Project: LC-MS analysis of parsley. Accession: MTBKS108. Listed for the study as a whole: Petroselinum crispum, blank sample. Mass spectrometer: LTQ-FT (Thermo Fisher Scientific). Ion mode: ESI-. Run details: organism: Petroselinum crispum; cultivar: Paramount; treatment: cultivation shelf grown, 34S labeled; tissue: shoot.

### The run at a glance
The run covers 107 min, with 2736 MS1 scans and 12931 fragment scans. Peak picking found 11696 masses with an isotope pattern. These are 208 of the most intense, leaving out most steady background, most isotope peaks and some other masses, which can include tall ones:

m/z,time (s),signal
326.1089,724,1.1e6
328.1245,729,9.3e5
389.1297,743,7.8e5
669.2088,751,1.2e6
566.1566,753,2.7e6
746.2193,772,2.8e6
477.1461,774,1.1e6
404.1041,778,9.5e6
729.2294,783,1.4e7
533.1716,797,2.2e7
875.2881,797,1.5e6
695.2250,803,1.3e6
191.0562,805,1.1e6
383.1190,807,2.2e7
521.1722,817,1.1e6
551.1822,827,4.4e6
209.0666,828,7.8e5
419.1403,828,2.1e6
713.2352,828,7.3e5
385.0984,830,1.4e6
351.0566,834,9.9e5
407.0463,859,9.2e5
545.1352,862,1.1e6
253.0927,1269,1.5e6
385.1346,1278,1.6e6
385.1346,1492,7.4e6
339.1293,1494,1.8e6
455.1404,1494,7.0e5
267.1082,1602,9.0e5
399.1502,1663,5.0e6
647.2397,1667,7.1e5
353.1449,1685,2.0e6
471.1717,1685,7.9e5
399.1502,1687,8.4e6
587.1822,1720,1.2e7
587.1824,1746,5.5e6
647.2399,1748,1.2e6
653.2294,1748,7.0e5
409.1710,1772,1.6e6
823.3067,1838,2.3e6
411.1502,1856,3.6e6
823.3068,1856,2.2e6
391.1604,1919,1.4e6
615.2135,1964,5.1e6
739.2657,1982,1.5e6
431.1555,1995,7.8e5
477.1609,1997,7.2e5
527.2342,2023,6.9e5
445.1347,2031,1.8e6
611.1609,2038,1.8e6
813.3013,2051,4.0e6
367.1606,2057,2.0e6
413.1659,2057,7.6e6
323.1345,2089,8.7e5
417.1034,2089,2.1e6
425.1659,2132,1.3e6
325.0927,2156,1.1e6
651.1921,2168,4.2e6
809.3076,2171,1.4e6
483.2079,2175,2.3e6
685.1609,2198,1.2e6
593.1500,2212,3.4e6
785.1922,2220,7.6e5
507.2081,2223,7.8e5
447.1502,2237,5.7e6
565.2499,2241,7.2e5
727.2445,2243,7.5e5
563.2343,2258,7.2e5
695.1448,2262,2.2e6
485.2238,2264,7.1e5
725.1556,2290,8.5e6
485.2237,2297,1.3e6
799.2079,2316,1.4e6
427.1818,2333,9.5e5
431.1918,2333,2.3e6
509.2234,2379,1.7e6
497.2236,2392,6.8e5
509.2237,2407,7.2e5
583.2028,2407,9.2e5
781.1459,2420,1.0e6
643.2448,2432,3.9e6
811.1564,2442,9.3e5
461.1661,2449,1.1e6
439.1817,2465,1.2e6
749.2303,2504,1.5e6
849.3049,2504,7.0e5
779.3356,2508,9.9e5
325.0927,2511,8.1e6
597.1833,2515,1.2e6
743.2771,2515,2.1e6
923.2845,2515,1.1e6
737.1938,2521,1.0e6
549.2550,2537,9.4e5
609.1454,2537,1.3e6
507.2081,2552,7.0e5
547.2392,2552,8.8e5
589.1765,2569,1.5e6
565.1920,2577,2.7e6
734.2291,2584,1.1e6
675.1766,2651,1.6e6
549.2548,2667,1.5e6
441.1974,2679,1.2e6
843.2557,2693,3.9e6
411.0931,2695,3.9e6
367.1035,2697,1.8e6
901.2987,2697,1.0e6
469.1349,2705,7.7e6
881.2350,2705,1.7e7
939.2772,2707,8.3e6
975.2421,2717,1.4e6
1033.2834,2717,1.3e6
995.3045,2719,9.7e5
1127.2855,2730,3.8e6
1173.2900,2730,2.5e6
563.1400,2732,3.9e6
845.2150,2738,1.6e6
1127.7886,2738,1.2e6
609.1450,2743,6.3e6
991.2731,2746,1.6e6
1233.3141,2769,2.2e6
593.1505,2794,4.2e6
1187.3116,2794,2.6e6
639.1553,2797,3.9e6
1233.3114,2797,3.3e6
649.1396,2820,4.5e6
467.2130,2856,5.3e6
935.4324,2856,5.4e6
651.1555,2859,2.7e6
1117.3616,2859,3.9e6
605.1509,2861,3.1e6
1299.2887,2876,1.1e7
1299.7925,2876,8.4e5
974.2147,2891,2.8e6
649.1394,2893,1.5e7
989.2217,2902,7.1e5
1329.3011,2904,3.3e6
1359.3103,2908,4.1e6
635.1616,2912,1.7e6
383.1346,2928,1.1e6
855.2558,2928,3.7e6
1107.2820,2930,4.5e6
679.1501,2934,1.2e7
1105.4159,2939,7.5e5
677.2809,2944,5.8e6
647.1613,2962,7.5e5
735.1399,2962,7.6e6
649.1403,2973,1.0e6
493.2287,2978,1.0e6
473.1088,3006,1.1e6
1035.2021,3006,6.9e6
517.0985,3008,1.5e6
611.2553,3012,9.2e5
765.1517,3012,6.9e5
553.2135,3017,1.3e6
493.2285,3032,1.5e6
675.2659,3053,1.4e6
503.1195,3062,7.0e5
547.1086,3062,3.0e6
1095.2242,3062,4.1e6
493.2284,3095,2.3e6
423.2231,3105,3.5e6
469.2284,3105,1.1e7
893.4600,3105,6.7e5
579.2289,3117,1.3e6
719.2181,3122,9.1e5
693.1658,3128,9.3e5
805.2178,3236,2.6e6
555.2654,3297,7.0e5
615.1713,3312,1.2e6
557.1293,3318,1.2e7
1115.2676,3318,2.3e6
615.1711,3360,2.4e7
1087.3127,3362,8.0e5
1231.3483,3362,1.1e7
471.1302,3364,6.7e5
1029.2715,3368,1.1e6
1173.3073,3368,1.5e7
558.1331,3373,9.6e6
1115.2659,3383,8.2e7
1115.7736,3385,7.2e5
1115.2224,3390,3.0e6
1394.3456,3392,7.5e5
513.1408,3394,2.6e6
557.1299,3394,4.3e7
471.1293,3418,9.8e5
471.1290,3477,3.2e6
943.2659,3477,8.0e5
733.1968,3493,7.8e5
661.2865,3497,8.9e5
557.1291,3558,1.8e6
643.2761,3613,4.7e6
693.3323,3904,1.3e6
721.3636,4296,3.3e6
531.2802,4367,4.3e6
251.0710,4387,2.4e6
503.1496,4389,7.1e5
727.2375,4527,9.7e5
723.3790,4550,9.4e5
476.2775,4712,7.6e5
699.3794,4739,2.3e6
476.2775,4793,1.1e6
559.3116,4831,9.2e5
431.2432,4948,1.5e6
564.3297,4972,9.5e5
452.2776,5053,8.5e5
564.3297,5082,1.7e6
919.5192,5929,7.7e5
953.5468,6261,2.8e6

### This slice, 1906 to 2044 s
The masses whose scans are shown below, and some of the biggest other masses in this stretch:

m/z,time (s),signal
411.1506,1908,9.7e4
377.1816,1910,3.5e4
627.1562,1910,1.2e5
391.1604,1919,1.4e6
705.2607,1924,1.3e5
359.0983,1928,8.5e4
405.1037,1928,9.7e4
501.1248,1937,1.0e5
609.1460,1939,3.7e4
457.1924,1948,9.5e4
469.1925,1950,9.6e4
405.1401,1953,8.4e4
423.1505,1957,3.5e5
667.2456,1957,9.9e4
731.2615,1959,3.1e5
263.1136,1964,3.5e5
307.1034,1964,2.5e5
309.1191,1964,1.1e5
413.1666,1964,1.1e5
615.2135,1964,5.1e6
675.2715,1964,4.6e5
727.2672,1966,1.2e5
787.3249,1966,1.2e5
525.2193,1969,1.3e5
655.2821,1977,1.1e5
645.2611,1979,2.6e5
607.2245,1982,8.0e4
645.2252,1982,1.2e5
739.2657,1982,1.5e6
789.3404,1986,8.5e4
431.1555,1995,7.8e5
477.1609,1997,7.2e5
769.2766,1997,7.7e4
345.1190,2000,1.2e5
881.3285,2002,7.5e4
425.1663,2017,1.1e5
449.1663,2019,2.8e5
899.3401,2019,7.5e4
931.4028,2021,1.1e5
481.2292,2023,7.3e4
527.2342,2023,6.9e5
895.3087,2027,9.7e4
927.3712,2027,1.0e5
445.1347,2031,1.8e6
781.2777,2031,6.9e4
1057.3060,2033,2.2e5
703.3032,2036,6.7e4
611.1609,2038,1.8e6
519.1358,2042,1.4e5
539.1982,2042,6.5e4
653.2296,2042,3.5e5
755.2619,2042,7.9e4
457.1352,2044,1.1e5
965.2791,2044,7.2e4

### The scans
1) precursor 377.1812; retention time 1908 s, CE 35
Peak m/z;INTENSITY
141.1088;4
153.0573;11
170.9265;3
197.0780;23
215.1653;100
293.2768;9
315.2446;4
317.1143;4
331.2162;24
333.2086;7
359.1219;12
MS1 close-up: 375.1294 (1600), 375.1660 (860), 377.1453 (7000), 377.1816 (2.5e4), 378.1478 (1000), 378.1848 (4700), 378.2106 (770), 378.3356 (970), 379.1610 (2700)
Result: Ion formula probably C17H29O9-.
Peaks: 215.1653: C12H23O3-

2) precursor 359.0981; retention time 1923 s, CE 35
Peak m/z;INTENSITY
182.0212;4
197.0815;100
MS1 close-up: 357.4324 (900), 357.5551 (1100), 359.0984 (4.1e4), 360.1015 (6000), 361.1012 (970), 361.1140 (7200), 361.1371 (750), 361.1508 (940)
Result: Composition C15H19O10-; not identified further.
Peaks: 197.0815: C10H13O4-

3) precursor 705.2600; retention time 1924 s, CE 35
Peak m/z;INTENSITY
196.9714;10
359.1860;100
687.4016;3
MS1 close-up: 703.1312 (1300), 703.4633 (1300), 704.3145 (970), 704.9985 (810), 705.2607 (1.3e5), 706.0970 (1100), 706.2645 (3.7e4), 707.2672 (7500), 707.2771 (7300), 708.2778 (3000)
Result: Ranked ion formulas (unconfirmed): C25H46N4O17P-, score 0.62. The first would be C25H47N4O17P as [M-H]-. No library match.

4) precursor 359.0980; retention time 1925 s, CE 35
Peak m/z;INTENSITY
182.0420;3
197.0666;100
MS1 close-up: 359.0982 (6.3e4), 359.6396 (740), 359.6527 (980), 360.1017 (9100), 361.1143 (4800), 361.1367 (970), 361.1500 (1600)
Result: Ion formula probably C15H19O10-.
Peaks: 197.0666: C6H13O7-

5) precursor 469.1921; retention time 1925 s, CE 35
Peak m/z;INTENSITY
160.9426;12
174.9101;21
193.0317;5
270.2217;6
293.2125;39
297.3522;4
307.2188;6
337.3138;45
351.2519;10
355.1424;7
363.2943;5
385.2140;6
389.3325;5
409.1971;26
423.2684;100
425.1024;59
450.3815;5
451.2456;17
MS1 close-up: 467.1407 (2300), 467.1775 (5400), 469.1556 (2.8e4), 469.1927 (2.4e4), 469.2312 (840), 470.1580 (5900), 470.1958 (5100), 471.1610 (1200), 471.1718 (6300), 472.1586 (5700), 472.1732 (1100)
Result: Ion formula probably C19H33O13-. This scan alone may not settle the call. Some main peaks are unassigned, so the spectrum may be mixed. The spectrum may be mixed.

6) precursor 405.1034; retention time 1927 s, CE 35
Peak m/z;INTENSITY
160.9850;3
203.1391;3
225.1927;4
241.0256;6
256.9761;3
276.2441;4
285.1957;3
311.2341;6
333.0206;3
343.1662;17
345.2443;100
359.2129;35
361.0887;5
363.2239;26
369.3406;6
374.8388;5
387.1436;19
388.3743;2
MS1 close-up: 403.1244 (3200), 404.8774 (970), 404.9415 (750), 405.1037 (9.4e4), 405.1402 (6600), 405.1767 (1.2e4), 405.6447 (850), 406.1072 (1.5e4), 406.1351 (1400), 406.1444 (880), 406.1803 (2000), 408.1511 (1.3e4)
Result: Ion formula probably C16H21O12-. This ion alone may not settle the call. Some main peaks are unassigned, so the spectrum may be mixed.

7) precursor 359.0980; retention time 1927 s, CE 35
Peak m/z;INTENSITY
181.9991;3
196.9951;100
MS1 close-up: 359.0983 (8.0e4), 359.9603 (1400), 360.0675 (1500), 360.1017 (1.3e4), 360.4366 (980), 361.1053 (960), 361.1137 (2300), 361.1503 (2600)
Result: Ion formula probably C15H19O10-. This scan alone may not settle the call.

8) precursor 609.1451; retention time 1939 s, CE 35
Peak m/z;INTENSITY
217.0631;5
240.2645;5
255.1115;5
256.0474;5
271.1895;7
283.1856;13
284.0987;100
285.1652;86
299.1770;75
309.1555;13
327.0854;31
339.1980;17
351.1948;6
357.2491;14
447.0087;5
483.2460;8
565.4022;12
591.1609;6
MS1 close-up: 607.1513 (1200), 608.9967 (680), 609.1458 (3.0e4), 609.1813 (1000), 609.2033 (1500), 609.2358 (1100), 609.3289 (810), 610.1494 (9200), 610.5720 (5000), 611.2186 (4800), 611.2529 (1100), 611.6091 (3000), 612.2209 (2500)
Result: Ion formula probably C27H29O16-. This scan alone may not settle the call. Some main peaks are unassigned, so the spectrum may be mixed.

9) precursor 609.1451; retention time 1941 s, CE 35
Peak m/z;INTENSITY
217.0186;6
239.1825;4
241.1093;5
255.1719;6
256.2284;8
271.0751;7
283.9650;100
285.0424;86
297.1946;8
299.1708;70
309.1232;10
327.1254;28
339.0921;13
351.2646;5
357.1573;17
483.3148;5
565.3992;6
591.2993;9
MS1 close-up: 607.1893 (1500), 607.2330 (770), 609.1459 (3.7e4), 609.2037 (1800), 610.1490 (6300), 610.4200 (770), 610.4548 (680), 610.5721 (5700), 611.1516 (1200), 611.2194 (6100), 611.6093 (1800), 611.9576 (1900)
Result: Ion formula probably C27H29O16-.

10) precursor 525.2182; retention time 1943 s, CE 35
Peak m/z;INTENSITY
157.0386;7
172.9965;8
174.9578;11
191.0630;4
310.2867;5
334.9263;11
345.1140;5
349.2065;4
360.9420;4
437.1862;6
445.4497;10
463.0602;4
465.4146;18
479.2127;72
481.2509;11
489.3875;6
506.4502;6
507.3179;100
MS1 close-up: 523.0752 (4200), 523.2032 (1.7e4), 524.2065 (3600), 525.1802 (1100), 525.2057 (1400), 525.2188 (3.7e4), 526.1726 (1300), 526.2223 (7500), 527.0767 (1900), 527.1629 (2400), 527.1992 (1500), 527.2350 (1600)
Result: Ion formula probably C22H37O14-. Some main peaks are unassigned, so the spectrum may be mixed.

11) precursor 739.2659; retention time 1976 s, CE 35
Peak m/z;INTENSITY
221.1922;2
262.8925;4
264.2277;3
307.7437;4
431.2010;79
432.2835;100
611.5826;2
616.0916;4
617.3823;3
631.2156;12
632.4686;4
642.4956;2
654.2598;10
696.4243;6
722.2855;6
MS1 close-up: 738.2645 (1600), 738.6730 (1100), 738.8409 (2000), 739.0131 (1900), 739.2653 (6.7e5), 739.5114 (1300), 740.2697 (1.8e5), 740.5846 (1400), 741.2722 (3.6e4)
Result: Ranked ion formulas (unconfirmed): C44H39N2O9-, score 0.33. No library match.

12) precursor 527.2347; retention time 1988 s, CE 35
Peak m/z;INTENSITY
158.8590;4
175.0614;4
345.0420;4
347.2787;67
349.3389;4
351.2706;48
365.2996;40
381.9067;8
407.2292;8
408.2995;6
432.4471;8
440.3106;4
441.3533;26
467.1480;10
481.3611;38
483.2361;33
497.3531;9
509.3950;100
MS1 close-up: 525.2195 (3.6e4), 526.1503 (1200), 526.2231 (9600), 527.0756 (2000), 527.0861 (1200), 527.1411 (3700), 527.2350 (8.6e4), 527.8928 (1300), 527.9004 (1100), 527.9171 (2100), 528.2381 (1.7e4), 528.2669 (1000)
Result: Ion formula probably C22H39O14-. Some main peaks are unassigned, so the spectrum may be mixed.

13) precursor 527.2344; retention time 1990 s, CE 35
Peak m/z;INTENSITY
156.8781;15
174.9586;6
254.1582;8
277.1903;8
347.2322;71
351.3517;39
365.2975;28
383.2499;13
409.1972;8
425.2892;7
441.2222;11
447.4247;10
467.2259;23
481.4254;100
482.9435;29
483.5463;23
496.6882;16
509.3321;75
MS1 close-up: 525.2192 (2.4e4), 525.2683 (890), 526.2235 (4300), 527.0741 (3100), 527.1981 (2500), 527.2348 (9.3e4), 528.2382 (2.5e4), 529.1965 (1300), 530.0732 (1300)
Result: Ion formula probably C22H39O14-. This scan alone may not settle the call. Some main peaks are unassigned, so the spectrum may be mixed.

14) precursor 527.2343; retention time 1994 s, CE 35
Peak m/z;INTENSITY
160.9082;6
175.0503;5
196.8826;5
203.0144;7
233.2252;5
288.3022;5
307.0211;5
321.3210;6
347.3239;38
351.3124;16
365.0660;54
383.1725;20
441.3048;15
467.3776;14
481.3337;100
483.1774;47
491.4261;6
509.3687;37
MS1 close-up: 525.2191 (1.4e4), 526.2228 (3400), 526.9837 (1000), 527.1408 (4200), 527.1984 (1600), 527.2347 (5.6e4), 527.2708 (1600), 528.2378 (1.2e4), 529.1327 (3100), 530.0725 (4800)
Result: Ion formula probably C22H39O14-. Some main peaks are unassigned, so the spectrum may be mixed.

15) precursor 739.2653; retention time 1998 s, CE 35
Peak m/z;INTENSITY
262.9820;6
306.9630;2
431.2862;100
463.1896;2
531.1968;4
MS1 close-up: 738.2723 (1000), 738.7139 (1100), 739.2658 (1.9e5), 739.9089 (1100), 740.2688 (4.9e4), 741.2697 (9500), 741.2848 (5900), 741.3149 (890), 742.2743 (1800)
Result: Ranked ion formulas (unconfirmed): C25H48N4O19P-, score 0.48. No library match.

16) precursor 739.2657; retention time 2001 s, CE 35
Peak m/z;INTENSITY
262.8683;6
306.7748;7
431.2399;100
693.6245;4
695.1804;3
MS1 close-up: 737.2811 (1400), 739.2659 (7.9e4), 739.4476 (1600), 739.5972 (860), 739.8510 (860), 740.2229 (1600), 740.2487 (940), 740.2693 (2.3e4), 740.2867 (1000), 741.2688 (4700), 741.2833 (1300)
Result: Ranked ion formulas (unconfirmed): C44H39N2O9-, score 0.20. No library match.

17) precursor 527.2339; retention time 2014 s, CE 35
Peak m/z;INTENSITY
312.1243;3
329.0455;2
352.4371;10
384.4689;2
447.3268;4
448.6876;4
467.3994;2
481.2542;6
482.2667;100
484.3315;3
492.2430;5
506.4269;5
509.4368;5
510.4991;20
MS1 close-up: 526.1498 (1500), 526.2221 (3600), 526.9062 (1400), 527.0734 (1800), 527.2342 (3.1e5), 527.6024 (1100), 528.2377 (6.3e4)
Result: Ion formula probably C22H39O14-. Some main peaks are unassigned, so the spectrum may be mixed.

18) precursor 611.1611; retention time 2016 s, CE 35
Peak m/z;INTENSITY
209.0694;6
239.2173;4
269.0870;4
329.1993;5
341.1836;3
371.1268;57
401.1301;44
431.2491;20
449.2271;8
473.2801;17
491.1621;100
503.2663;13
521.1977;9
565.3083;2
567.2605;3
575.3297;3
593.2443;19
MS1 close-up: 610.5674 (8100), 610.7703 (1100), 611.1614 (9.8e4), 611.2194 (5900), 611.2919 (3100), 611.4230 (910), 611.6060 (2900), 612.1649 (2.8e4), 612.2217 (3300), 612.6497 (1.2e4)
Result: Ion formula probably C27H31O16-. This scan alone may not settle the call. Some main peaks are unassigned, so the spectrum may be mixed.

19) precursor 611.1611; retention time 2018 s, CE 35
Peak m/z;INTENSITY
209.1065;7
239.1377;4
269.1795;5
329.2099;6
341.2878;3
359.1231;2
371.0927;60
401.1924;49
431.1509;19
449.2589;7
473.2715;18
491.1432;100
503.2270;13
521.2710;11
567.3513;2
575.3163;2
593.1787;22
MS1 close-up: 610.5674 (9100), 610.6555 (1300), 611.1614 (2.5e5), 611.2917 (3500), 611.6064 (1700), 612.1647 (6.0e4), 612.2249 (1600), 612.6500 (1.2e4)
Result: Ion formula probably C27H31O16-. This scan alone may not settle the call. Some main peaks are unassigned, so the spectrum may be mixed.

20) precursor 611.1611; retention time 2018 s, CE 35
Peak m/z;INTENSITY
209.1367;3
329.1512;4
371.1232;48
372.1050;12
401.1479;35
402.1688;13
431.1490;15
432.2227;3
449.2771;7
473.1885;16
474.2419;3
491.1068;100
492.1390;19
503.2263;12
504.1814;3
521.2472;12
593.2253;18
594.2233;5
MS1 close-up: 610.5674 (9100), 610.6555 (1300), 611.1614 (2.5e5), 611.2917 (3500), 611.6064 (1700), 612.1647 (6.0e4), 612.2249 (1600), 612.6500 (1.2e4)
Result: Ion formula probably C27H31O16-. This scan alone may not settle the call.

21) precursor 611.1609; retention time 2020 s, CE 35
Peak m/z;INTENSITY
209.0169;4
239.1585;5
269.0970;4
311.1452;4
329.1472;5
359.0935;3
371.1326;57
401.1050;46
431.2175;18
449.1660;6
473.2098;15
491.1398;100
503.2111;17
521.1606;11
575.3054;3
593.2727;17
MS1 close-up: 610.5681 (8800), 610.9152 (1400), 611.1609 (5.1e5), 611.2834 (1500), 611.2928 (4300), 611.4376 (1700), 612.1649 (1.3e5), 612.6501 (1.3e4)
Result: Ion formula probably C27H31O16-. This scan alone may not settle the call.

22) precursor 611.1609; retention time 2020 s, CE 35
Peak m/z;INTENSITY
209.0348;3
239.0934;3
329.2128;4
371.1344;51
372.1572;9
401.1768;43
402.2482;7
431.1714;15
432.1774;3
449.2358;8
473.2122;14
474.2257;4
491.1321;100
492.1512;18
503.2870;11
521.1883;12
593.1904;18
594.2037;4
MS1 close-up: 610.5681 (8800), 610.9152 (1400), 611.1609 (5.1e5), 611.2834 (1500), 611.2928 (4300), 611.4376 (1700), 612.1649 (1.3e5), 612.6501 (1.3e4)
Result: Ion formula probably C27H31O16-. Some main peaks are unassigned, so the spectrum may be mixed.

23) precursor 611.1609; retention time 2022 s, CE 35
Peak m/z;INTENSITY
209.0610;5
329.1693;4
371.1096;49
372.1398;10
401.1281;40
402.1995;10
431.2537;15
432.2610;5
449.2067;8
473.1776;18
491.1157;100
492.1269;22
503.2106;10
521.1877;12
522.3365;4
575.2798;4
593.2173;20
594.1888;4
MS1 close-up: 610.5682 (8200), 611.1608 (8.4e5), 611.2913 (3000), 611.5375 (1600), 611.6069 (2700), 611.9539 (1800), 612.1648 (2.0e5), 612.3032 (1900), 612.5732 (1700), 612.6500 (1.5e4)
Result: Ion formula probably C27H31O16-. This scan alone may not settle the call.

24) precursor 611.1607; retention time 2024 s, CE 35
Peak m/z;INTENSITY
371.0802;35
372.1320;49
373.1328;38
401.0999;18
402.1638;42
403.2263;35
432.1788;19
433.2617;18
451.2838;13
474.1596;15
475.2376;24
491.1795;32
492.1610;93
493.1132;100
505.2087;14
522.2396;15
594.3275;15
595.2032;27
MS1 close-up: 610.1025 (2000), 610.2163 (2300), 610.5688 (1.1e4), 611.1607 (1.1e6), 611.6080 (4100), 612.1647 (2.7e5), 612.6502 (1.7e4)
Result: Ion formula probably C27H31O16-. This scan alone may not settle the call.

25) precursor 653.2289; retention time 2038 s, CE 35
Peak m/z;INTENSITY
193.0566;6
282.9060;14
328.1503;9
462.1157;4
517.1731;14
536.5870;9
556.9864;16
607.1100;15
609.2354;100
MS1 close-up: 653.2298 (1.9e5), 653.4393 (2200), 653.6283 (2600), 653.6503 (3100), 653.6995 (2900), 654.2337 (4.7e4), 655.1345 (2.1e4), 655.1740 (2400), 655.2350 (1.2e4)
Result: Ranked ion formulas (unconfirmed): C25H42N4O12PS-, score 0.35. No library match.

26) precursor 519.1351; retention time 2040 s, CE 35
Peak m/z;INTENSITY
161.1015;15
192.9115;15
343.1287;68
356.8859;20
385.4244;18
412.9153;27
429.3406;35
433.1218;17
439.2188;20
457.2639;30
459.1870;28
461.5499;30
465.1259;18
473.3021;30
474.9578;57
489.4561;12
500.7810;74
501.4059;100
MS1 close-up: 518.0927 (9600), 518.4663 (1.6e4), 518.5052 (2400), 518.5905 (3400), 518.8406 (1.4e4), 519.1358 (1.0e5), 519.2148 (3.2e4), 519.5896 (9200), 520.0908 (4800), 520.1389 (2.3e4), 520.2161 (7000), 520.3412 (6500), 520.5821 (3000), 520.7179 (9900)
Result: Ion formula probably C21H27O15-. Some main peaks are unassigned, so the spectrum may be mixed.

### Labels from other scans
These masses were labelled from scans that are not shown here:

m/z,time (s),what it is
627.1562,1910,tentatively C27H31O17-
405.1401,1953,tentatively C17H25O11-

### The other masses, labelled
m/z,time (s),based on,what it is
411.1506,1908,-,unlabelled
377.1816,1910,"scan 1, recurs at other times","tentatively C17H29O9- (perhaps background, or a peak's tail)"
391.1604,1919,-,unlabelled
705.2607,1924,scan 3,unlabelled
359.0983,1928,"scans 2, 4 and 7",C15H19O10-
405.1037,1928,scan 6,tentatively C16H21O12- (the spectrum may be mixed)
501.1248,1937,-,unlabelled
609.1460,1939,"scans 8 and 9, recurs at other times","tentatively C27H29O16- (the spectrum may be mixed) (perhaps background, or a peak's tail)"
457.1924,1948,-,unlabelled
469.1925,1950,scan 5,tentatively C19H33O13- (the spectrum may be mixed)
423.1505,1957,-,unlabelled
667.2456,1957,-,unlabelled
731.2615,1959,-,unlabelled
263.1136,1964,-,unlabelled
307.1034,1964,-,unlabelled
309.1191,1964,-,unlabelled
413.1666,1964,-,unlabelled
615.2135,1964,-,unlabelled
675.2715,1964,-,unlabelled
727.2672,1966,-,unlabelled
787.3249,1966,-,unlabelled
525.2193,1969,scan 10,tentatively C22H37O14- (the spectrum may be mixed)
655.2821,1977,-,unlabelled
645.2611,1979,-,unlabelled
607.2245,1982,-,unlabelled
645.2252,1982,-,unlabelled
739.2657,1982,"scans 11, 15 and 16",unlabelled
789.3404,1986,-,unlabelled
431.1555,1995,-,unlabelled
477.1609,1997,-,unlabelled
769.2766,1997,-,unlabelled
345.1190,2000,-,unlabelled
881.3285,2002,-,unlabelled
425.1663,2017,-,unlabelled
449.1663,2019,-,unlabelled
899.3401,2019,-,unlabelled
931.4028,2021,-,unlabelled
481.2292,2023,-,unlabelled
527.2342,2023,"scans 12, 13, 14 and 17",tentatively C22H39O14- (the spectrum may be mixed)
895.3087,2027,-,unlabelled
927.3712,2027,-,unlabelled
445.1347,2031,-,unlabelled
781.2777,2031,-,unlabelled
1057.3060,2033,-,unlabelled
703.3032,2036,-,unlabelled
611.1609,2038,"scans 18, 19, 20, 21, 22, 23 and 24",tentatively C27H31O16- (the spectrum may be mixed)
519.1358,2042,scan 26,tentatively C21H27O15- (the spectrum may be mixed)
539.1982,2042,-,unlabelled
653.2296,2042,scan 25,unlabelled
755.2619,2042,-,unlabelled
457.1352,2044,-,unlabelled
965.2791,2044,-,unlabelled